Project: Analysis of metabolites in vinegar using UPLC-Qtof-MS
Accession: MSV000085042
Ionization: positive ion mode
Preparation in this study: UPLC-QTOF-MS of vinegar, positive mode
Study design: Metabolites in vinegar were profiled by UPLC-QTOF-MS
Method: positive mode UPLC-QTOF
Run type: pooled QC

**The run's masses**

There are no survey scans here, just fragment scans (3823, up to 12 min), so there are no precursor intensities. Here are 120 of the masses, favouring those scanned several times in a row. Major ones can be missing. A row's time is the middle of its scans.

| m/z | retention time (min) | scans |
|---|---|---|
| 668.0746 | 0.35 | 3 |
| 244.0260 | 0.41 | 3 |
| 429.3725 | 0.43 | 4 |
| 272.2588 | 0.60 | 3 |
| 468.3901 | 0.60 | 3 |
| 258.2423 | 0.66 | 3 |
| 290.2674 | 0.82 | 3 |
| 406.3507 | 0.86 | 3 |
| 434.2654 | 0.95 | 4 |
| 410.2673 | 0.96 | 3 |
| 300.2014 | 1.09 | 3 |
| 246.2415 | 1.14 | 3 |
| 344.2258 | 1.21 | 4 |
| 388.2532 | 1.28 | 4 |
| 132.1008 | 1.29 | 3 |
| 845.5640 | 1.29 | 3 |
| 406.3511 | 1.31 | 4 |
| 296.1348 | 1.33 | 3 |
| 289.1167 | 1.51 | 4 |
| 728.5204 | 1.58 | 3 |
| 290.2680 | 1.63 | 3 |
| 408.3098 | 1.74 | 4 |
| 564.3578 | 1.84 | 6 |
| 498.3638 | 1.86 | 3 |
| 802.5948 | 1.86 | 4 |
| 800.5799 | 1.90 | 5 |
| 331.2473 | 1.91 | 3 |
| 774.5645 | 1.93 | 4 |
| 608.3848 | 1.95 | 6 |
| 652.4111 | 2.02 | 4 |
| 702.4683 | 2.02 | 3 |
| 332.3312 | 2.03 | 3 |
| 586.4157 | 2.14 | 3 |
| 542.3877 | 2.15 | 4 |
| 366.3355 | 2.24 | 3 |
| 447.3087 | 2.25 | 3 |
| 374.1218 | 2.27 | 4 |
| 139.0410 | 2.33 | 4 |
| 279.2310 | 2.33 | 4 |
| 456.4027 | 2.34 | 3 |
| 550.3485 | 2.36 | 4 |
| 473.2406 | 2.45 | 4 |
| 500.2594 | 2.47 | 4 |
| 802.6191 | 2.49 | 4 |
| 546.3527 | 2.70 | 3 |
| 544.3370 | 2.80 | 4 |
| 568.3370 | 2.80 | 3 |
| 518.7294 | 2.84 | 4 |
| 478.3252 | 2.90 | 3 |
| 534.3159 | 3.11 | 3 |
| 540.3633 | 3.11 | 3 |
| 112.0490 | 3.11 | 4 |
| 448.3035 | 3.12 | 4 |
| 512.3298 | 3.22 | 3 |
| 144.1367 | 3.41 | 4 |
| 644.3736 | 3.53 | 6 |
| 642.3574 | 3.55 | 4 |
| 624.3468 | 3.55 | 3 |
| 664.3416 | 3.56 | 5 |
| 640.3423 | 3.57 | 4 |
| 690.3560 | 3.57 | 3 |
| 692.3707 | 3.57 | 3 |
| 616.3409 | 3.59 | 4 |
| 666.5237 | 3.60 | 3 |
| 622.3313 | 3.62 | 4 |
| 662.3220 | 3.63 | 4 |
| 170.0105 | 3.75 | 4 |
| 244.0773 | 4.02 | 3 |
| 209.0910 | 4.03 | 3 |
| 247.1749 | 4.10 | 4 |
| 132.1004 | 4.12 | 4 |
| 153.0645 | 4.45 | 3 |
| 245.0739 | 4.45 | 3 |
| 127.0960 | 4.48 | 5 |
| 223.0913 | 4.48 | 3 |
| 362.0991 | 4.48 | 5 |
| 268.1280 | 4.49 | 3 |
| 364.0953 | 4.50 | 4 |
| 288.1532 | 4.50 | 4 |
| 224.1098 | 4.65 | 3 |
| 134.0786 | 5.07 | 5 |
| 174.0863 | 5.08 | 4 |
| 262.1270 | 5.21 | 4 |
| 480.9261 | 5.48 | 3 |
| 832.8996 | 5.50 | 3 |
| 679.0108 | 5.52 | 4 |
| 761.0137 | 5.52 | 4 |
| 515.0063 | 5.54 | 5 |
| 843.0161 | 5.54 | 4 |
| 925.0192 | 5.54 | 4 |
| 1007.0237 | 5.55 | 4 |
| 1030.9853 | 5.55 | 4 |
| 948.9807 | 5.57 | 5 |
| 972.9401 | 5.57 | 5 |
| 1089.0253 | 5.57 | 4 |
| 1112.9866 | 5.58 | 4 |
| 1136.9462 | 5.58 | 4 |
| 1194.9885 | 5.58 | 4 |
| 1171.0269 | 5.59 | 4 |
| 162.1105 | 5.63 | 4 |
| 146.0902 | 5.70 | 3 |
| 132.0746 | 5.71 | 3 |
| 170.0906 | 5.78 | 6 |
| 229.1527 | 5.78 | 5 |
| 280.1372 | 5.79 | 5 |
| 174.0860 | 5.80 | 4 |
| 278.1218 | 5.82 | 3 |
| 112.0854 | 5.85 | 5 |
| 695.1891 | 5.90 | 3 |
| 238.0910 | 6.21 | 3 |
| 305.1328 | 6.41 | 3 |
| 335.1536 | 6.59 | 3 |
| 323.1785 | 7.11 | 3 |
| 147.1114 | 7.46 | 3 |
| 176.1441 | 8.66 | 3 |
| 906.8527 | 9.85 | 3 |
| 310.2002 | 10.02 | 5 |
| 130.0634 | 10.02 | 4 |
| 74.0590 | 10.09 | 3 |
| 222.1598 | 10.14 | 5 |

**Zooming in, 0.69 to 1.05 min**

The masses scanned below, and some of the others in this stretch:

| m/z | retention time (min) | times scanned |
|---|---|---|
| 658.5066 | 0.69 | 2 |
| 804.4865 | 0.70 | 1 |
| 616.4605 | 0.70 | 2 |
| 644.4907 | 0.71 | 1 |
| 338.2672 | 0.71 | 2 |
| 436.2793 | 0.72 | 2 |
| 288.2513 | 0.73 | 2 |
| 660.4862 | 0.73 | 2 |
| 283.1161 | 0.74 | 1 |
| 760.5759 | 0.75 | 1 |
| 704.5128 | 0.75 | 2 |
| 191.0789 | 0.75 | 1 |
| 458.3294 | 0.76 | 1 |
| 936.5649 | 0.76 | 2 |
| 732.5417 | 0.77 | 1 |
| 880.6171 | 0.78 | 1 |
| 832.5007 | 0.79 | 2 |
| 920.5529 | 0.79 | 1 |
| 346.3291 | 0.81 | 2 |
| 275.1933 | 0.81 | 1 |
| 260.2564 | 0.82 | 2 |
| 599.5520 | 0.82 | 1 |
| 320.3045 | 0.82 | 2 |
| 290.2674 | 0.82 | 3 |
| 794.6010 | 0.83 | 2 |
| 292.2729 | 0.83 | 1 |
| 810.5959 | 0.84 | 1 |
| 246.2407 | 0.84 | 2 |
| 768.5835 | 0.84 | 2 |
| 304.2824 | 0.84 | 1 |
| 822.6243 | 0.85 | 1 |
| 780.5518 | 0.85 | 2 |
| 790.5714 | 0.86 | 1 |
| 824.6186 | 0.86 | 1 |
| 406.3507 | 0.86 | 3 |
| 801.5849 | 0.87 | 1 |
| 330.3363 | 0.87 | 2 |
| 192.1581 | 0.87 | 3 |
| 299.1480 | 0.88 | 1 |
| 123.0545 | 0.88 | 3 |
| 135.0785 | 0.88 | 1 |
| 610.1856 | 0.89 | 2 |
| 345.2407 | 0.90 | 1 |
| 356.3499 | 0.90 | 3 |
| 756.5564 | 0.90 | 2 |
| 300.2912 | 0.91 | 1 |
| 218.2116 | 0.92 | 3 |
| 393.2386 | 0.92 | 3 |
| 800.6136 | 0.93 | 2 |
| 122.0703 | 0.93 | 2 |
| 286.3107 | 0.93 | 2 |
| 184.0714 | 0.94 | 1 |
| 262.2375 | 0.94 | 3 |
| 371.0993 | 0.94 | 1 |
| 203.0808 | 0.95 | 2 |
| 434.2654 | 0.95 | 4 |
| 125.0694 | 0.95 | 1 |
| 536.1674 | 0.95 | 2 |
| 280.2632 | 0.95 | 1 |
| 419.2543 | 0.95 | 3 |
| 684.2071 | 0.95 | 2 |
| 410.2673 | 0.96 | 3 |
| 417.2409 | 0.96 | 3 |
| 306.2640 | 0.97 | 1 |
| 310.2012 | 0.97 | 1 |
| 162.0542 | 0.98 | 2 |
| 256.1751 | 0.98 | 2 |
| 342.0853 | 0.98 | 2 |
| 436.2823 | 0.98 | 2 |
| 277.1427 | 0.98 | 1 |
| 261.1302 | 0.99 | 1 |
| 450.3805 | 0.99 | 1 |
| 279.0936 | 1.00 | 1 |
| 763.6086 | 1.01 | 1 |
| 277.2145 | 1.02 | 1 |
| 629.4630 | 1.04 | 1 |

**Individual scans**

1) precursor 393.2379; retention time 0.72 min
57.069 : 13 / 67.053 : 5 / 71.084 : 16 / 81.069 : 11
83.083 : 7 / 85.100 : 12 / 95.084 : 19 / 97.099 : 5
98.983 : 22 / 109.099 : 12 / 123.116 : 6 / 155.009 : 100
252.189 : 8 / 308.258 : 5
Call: Composition C19H38O6P+; not identified further. Confidence 1.00. Class: Glycerophospholipids.
Peak formulas, by exact mass: 155.009: C3H8O5P+; 123.116: C9H15+; 109.099: C8H13+; 98.983: H4O4P+; 97.099: C7H13+; 95.084: C7H11+; 85.100: C6H13+; 83.083: C6H11+; 81.069: C6H9+; 71.084: C5H11+; 67.053: C5H7+; 57.069: C4H9+

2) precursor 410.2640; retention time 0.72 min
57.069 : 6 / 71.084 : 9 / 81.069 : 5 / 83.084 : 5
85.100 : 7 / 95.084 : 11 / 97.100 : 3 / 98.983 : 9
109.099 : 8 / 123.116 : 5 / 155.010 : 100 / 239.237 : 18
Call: [M+NH4]+ of C19H37O6P; probably CPA(16:0/0:0), CCCCCCCCCCCCCCCC(=O)OCC1COP(=O)(O)O1 or a near isomer. Confidence 0.70. Class: Glycerophospholipids.
Peak formulas, by exact mass: 239.237: C16H31O+; 155.010: C3H8O5P+; 123.116: C9H15+; 109.099: C8H13+; 98.983: H4O4P+; 95.084: C7H11+; 85.100: C6H13+; 83.084: C6H11+; 81.069: C6H9+; 71.084: C5H11+; 57.069: C4H9+

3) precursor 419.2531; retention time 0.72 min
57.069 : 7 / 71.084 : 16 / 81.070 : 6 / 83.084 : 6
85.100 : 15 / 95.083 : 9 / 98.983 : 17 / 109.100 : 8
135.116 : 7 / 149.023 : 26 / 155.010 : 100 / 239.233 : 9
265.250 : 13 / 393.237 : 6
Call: Ion formula probably C21H40O6P+. This ion alone may not settle the call. Confidence 0.84.
Peak formulas, by exact mass: 393.237: C19H38O6P+ (loss of C2H2); 265.250: C18H33O+; 239.233: C16H31O+; 155.010: C3H8O5P+; 149.023: C8H5O3+; 135.116: C10H15+; 109.100: C8H13+; 98.983: H4O4P+; 85.100: C6H13+; 83.084: C6H11+; 81.070: C6H9+; 71.084: C5H11+; 57.069: C4H9+

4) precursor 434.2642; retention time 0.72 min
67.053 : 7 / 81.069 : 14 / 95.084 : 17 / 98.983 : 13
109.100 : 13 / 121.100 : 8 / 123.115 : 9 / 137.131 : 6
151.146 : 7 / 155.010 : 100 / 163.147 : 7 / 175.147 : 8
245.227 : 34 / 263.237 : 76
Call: Composition C21H41NO6P+; not identified further. This ion alone may not settle the call. Confidence 0.92.
Peak formulas, by exact mass: 263.237: C18H31O+; 245.227: C18H29+; 175.147: C13H19+; 163.147: C12H19+; 155.010: C3H8O5P+; 151.146: C11H19+; 137.131: C10H17+; 123.115: C9H15+; 121.100: C9H13+; 109.100: C8H13+; 98.983: H4O4P+; 95.084: C7H11+; 81.069: C6H9+; 67.053: C5H7+

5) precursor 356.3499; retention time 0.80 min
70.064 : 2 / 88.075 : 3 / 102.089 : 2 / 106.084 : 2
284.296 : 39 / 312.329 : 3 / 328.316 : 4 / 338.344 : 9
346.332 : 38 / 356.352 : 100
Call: Ion formula probably C22H46NO2+.

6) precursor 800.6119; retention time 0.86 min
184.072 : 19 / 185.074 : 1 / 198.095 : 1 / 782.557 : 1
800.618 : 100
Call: C45H87NO8P+; most likely C45H86NO8P as [M+H]+. No structure assigned. Confidence 0.86. Class: Glycerophospholipids.
Peak formulas, by exact mass: 800.618: precursor; 184.072: C5H15NO4P+

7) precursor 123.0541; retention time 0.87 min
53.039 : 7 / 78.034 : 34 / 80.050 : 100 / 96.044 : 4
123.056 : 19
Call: [M+H]+, C6H6N2O, N=C(O)c1cccnc1, Nicotinamide [level 2]. Compound class: Organoheterocyclic compounds / Pyridines and derivatives.
Peak formulas, by exact mass: 123.056: precursor; 96.044: C5H6NO+ (loss of HCN); 80.050: C5H6N+ (loss of HNCO); 78.034: C5H4N+ (loss of CH3NO); 53.039: C4H5+ (loss of C2H2N2O)

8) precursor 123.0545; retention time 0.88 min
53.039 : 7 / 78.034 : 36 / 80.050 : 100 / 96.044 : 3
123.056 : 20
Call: Nicotinamide, C6H6N2O, [M+H]+, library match (level 2). SMILES N=C(O)c1cccnc1.
Peak formulas, by exact mass: 123.056: precursor; 96.044: C5H6NO+ (loss of HCN); 80.050: C5H6N+ (loss of HNCO); 78.034: C5H4N+ (loss of CH3NO); 53.039: C4H5+ (loss of C2H2N2O)

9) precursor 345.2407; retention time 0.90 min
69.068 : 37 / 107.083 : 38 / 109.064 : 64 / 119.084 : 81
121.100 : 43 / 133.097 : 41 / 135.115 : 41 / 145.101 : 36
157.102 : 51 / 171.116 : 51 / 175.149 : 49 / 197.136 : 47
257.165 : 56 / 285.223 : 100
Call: Composition C22H33O3+; not identified further. Confidence 0.98.
Peak formulas, by exact mass: 171.116: C13H15+; 145.101: C11H13+; 135.115: C10H15+; 121.100: C9H13+; 119.084: C9H11+; 109.064: C7H9O+; 107.083: C8H11+; 69.068: C5H9+

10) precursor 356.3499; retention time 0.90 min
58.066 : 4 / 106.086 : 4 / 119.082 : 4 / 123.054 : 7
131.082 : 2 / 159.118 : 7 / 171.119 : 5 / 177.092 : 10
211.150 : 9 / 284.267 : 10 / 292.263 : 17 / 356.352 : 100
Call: Ion formula probably C22H46NO2+. A better scan would help confirm this.

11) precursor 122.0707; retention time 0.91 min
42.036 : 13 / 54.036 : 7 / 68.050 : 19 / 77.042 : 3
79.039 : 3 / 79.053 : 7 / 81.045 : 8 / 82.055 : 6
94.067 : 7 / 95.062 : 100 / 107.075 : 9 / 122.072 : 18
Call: Formula candidates: C6H8N3+, score 0.43. Small ions: 95.062 C5H7N2+, 81.045 C4H5N2+, 68.050 C4H6N+.

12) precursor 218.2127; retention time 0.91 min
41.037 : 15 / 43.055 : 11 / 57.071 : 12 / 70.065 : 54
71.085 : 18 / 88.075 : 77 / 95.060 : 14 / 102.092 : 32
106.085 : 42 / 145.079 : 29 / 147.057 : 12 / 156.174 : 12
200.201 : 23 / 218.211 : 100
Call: [M+H]+ of C12H27NO2; best candidate, uncertain: 2-[2-hydroxyethyl(octyl)amino]ethanol, CCCCCCCCN(CCO)CCO. Confidence 0.56. Class: Organonitrogen compounds.
Chance of each structure: 56% 2-[2-hydroxyethyl(octyl)amino]ethanol, CCCCCCCCN(CCO)CCO as [M+H]+; 7% Dodecanoic acid, CCCCCCCCCCCC(=O)O as [M+NH4]+; 37% something else
Peak formulas, by exact mass: 218.211: precursor; 200.201: C12H26NO+ (loss of H2O); 156.174: C10H22N+ (loss of C2H6O2); 106.085: C4H12NO2+; 102.092: C5H12NO+; 88.075: C4H10NO+; 71.085: C5H11+; 70.065: C4H8N+; 57.071: C4H9+; 43.055: C3H7+; 41.037: C3H5+

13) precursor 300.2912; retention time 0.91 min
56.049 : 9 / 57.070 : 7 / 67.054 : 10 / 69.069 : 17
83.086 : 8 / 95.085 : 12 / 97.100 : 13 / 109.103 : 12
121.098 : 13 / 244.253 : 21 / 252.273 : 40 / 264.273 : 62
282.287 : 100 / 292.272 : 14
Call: Losses from the precursor: 2 H2O to 264.273. Small ions: 97.100 C7H13+, 83.086 C6H11+, 69.069 C5H9+, 57.070 C4H9+, 56.049 C3H6N+.

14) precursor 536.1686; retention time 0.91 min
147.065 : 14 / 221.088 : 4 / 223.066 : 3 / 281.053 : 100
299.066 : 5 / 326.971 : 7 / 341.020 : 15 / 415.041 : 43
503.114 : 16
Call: Reads as siloxane background ion. Confidence 0.95.

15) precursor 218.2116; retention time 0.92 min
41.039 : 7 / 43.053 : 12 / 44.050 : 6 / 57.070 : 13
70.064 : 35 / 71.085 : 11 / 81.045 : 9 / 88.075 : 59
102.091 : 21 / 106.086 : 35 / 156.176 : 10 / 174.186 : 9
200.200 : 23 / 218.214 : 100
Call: Level 3: related to the [M+H]+ ion of Lauryldiethanolamine, CCCCCCCCCCCCN(CCO)CCO, with -C4H8 (-56.0626 Da). So [M+H]+ of C12H27NO2. Reads as C4H8 fewer (shorter chain). The scaffold is a hypothesis.
Peak formulas, by exact mass: 200.200: C12H26NO+ (loss of H2O); 106.086: C4H12NO2+; 102.091: C5H12NO+; 88.075: C4H10NO+; 71.085: C5H11+; 70.064: C4H8N+; 57.070: C4H9+

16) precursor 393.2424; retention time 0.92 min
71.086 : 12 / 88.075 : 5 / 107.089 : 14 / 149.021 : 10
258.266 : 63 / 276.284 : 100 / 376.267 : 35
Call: Comes out with scan 2, and together they fit one molecule, C19H37O6P, as [M+NH4]+ there and [M+H]+ here. The ion is then C19H38O6P+.

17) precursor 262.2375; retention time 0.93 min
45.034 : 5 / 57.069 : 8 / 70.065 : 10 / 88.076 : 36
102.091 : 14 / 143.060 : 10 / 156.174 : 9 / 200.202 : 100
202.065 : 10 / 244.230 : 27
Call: [M+H]+ of C14H31NO3; best candidate, uncertain: 2-[2-(2-hydroxyethoxy)ethyl-octylamino]ethanol, CCCCCCCCN(CCO)CCOCCO. Confidence 0.70. Class: Organonitrogen compounds.
Chance of each structure for C14H31NO3 [M+H]+: 70% 2-[2-(2-hydroxyethoxy)ethyl-octylamino]ethanol, CCCCCCCCN(CCO)CCOCCO; 30% something else
Peak formulas, by exact mass: 200.202: C12H26NO+ (loss of C2H6O2); 156.174: C10H22N+; 102.091: C5H12NO+; 88.076: C4H10NO+; 70.065: C4H8N+; 57.069: C4H9+; 45.034: C2H5O+

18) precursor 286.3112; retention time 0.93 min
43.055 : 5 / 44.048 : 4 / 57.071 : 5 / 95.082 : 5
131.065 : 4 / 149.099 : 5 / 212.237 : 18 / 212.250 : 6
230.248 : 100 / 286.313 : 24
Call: C18H40NO+; most likely C18H39NO as [M+H]+. No structure assigned. Confidence 0.91.
Peak formulas, by exact mass: 230.248: C14H32NO+ (loss of C4H8); 212.237: C14H30N+ (loss of C4H10O); 57.071: C4H9+; 43.055: C3H7+

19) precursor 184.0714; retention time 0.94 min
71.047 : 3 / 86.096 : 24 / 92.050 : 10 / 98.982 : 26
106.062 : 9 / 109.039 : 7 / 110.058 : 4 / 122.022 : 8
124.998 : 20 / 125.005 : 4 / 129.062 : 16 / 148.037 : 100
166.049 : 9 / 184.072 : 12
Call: Losses from the precursor: C3H9N to 124.998, H3PO4 to 86.096. Small ions: 86.096 C5H12N+.

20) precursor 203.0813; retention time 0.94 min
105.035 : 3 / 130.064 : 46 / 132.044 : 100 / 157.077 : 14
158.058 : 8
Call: C11H11N2O2+; most likely C11H10N2O2 as [M+H]+. No structure assigned. Confidence 0.79.
Chance of each structure for C11H10N2O2 [M+H]+: 26% Vasicinone, O=c1c2ccccc2nc2n1CCC2O; 3% O=C1c2ccccc2N2CC3NC3C12O; 71% something else
Peak formulas, by exact mass: 158.058: C10H8NO+ (loss of CH3NO); 157.077: C10H9N2+ (loss of CH2O2); 132.044: C8H6NO+ (loss of C3H5NO); 130.064: C9H8N+ (loss of C2H3NO2)

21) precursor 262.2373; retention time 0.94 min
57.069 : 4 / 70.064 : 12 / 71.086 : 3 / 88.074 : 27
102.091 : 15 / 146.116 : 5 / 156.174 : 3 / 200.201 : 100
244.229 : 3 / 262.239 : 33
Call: [M+H]+ of C14H31NO3, probably 2-[2-(2-hydroxyethoxy)ethyl-octylamino]ethanol, CCCCCCCCN(CCO)CCOCCO. Confidence 0.70. Class: Organonitrogen compounds.
Chance of each structure for C14H31NO3 [M+H]+: 70% 2-[2-(2-hydroxyethoxy)ethyl-octylamino]ethanol, CCCCCCCCN(CCO)CCOCCO; 30% something else
Peak formulas, by exact mass: 200.201: C12H26NO+ (loss of C2H6O2); 146.116: C7H16NO2+; 102.091: C5H12NO+; 88.074: C4H10NO+; 70.064: C4H8N+

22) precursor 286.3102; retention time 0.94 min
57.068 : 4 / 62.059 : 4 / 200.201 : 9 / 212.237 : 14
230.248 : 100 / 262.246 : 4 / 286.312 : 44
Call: C18H40NO+; most likely C18H39NO as [M+H]+. No structure assigned. Confidence 0.93.
Peak formulas, by exact mass: 286.312: precursor; 230.248: C14H32NO+ (loss of C4H8); 212.237: C14H30N+ (loss of C4H10O); 200.201: C12H26NO+ (loss of C6H14)

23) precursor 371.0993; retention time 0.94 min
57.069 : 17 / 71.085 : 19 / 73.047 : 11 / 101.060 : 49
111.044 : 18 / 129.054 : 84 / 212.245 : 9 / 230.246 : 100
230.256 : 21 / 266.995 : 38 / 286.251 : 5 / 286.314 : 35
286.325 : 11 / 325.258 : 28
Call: Small ions: 71.085 C5H11+, 57.069 C4H9+.

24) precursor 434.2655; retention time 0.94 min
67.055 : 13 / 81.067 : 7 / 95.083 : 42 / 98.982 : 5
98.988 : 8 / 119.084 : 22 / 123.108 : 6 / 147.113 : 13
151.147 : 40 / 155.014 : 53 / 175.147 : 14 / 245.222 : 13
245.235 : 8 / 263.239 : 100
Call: Ion formula probably C21H41NO6P+. Confidence 0.53.
Peak formulas, by exact mass: 175.147: C13H19+; 151.147: C11H19+; 119.084: C9H11+; 98.982: H4O4P+; 95.083: C7H11+; 67.055: C5H7+

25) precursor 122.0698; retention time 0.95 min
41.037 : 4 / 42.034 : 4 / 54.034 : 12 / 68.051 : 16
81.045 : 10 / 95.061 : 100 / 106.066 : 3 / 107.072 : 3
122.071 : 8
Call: C6H8N3+; most likely C6H7N3 as [M+H]+. No structure assigned. Confidence 0.95.
Peak formulas, by exact mass: 122.071: precursor; 95.061: C5H7N2+ (loss of HCN); 81.045: C4H5N2+ (loss of C2H3N); 54.034: C3H4N+ (loss of C3H4N2); 41.037: C3H5+ (loss of C3H3N3)

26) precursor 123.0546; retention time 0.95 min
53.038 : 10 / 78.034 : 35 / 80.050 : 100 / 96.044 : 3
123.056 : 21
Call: Nicotinamide, C6H6N2O, [M+H]+, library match (level 2). SMILES N=C(O)c1cccnc1.
Peak formulas, by exact mass: 123.056: precursor; 96.044: C5H6NO+ (loss of HCN); 80.050: C5H6N+ (loss of HNCO); 78.034: C5H4N+ (loss of CH3NO); 53.038: C4H5+ (loss of C2H2N2O)

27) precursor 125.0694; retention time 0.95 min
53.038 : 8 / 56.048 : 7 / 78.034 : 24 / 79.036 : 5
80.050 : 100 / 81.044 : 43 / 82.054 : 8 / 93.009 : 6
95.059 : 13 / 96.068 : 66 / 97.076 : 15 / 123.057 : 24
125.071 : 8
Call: C6H9N2O+; most likely C6H8N2O as [M+H]+. No structure assigned. Confidence 0.97.
Chance of each structure for C6H8N2O [M+H]+: 6% 2,4-diaminophenol, Nc1ccc(O)c(N)c1; 4% 2-amino-6-methylpyridin-3-ol, Cc1ccc(O)c(N)n1; 3% 2-amino-4-methyl-1H-pyrrole-3-carbaldehyde, Cc1c[nH]c(N)c1C=O; 87% something else
Peak formulas, by exact mass: 125.071: precursor; 97.076: C5H9N2+ (loss of CO); 95.059: C5H7N2+ (loss of CH2O); 81.044: C4H5N2+ (loss of C2H4O); 80.050: C5H6N+ (loss of CH3NO); 78.034: C5H4N+ (loss of CH5NO); 56.048: C3H6N+ (loss of C3H3NO); 53.038: C4H5+ (loss of C2H4N2O)

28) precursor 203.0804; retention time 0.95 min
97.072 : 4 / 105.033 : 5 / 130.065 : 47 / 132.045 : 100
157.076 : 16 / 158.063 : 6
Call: C11H11N2O2+; most likely C11H10N2O2 as [M+H]+. No structure assigned. Confidence 0.79.
Chance of each structure for C11H10N2O2 [M+H]+: 26% Vasicinone, O=c1c2ccccc2nc2n1CCC2O; 3% O=C1c2ccccc2N2CC3NC3C12O; 71% something else
Peak formulas, by exact mass: 157.076: C10H9N2+ (loss of CH2O2); 132.045: C8H6NO+ (loss of C3H5NO); 130.065: C9H8N+ (loss of C2H3NO2); 105.033: C7H5O+ (loss of C4H6N2O)

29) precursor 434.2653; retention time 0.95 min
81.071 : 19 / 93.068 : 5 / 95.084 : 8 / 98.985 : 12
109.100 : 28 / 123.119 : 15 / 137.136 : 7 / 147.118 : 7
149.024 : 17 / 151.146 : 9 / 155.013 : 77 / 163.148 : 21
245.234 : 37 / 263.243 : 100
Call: Small ions: 163.148 C12H19+, 81.071 C6H9+.

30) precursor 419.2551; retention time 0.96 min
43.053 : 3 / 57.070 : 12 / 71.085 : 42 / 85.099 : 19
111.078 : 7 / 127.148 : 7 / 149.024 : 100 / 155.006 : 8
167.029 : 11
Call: Ion formula probably C21H40O6P+. This ion alone may not settle the call. Confidence 0.78.
Peak formulas, by exact mass: 149.024: C8H5O3+; 127.148: C9H19+; 111.078: C7H11O+; 85.099: C6H13+; 71.085: C5H11+; 57.070: C4H9+

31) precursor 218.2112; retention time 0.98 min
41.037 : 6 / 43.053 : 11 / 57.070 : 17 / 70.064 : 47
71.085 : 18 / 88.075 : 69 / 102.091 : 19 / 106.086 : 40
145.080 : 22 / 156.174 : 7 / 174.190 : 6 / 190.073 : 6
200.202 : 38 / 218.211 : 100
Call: [M+H]+ of C12H27NO2; best candidate, uncertain: 2-[2-hydroxyethyl(octyl)amino]ethanol, CCCCCCCCN(CCO)CCO. Confidence 0.57.
Chance of each structure: 57% 2-[2-hydroxyethyl(octyl)amino]ethanol, CCCCCCCCN(CCO)CCO as [M+H]+; 7% Dodecanoic acid, CCCCCCCCCCCC(=O)O as [M+NH4]+; 36% something else
Peak formulas, by exact mass: 218.211: precursor; 200.202: C12H26NO+ (loss of H2O); 156.174: C10H22N+ (loss of C2H6O2); 106.086: C4H12NO2+; 102.091: C5H12NO+; 88.075: C4H10NO+; 71.085: C5H11+; 70.064: C4H8N+; 57.070: C4H9+; 43.053: C3H7+; 41.037: C3H5+

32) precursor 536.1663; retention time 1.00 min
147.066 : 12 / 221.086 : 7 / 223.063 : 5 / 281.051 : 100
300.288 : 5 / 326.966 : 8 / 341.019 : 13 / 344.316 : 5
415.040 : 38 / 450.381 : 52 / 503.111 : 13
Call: Reads as siloxane background ion. Confidence 0.95.

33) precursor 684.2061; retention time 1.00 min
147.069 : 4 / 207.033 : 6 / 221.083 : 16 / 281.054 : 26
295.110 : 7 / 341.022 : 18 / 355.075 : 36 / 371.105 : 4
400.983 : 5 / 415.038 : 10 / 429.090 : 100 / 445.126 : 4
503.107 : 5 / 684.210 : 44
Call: Reads as siloxane background ion. Confidence 0.95.

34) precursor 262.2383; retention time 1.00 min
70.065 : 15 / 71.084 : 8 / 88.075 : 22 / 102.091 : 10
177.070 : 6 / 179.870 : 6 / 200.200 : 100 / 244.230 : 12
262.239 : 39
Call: [M+H]+ of C14H31NO3; best candidate, uncertain: 2-[2-(2-hydroxyethoxy)ethyl-octylamino]ethanol, CCCCCCCCN(CCO)CCOCCO. Confidence 0.70. Class: Organonitrogen compounds.
Chance of each structure for C14H31NO3 [M+H]+: 70% 2-[2-(2-hydroxyethoxy)ethyl-octylamino]ethanol, CCCCCCCCN(CCO)CCOCCO; 30% something else
Peak formulas, by exact mass: 262.239: precursor; 200.200: C12H26NO+ (loss of C2H6O2); 102.091: C5H12NO+; 88.075: C4H10NO+; 71.084: C5H11+; 70.065: C4H8N+

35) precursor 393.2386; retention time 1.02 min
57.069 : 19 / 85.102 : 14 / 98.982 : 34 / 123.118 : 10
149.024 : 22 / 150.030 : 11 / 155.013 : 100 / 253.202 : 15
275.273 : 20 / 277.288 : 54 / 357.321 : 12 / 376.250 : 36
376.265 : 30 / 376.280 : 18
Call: This mass peaks at the same time as that of scan 2, and together they fit one molecule, C19H37O6P, as [M+NH4]+ there and [M+H]+ here. Going by this scan only: Small ions: 123.118 C9H15+, 85.102 C6H13+, 57.069 C4H9+.

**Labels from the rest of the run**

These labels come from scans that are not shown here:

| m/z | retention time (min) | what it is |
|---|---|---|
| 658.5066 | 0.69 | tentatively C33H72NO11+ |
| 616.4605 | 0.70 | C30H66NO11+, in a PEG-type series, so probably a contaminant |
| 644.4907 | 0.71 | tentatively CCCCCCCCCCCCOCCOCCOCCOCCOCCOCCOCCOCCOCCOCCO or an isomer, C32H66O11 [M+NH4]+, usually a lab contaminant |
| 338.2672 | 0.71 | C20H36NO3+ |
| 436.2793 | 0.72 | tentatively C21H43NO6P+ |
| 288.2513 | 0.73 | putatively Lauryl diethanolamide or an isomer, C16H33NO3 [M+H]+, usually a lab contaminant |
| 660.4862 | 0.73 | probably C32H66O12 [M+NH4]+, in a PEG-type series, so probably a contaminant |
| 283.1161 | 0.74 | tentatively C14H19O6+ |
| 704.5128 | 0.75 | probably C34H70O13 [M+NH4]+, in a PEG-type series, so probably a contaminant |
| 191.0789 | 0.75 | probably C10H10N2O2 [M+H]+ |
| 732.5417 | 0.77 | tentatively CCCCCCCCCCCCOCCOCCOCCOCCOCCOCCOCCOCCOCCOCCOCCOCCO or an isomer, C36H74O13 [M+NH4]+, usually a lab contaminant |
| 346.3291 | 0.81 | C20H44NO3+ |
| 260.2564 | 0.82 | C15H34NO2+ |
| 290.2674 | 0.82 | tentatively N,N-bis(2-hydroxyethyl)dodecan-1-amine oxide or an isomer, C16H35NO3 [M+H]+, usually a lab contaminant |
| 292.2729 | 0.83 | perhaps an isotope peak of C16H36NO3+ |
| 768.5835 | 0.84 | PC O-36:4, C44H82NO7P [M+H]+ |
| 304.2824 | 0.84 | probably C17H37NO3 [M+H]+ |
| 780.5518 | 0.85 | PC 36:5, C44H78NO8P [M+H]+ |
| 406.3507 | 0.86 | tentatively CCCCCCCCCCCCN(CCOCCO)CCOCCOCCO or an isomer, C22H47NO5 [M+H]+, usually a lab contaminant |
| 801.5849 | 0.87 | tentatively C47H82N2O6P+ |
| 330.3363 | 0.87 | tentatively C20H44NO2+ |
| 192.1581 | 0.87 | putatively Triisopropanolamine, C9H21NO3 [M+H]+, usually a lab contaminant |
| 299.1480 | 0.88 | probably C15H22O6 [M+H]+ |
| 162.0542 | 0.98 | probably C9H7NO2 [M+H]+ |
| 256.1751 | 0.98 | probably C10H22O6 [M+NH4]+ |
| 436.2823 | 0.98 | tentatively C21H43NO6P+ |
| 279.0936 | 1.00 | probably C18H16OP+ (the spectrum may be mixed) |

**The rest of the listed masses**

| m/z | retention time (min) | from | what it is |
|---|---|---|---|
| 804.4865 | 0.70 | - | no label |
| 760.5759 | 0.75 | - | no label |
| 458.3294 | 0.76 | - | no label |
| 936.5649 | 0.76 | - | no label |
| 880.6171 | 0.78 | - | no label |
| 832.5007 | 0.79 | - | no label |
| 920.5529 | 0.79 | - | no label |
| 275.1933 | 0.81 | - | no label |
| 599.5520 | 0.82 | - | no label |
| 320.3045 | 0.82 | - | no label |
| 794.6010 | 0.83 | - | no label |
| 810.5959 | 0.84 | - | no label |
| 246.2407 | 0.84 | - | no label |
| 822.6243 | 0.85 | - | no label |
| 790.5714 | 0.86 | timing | probably [M+Na]+ of the molecule that gives 768.5835 (PC O-36:4) |
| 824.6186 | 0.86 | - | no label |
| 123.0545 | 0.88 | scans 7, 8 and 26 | putatively Nicotinamide, C6H6N2O [M+H]+ |
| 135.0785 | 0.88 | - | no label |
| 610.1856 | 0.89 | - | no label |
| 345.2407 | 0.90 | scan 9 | C22H33O3+ |
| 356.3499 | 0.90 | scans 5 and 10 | tentatively C22H46NO2+ |
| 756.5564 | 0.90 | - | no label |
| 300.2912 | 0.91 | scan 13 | no label |
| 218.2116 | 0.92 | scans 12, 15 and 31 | tentatively 2-[2-hydroxyethyl(octyl)amino]ethanol, C12H27NO2 [M+H]+, usually a lab contaminant |
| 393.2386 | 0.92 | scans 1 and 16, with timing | probably [M+H]+ of the molecule that gives 410.2673 (likely CPA(16:0/0:0) or an isomer) |
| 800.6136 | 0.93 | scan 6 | probably C45H86NO8P [M+H]+ |
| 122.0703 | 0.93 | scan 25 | probably C6H7N3 [M+H]+ |
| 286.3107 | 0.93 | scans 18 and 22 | probably C18H39NO [M+H]+ |
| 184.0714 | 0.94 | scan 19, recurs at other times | no label (perhaps background, or a peak's tail) |
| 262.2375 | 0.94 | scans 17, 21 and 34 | likely 2-[2-(2-hydroxyethoxy)ethyl-octylamino]ethanol, C14H31NO3 [M+H]+, usually a lab contaminant |
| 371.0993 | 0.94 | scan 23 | no label |
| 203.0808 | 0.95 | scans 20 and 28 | probably C11H10N2O2 [M+H]+ |
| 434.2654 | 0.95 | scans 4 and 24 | probably C21H41NO6P+ |
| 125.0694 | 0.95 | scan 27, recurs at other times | probably C6H8N2O [M+H]+ (perhaps background, or a peak's tail) |
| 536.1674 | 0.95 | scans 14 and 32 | probably a siloxane background ion |
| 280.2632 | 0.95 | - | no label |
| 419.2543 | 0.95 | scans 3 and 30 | tentatively C21H40O6P+ |
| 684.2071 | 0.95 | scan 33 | probably a siloxane background ion |
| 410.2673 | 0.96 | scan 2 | likely CPA(16:0/0:0) or an isomer, C19H37O6P [M+NH4]+ |
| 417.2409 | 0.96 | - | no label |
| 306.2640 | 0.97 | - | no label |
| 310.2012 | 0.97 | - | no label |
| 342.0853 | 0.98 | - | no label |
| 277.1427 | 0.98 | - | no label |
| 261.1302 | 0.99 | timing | probably [M+Na]+ of the molecule that gives 256.1751 (C10H22O6) |
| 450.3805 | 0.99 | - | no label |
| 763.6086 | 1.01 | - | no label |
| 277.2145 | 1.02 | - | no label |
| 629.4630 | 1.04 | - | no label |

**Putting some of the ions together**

- At 0.84 min, 2 masses probably come from one molecule, PC O-36:4 (C44H82NO7P): 768.5835 [M+H]+ and 790.5714 [M+Na]+.
- At 0.96 min, 2 masses probably come from one molecule, likely CPA(16:0/0:0) or an isomer (C19H37O6P): 410.2673 [M+NH4]+ and 393.2386 [M+H]+.
- At 0.98 min, 2 masses probably come from one molecule, C10H22O6: 256.1751 [M+NH4]+ and 261.1302 [M+Na]+.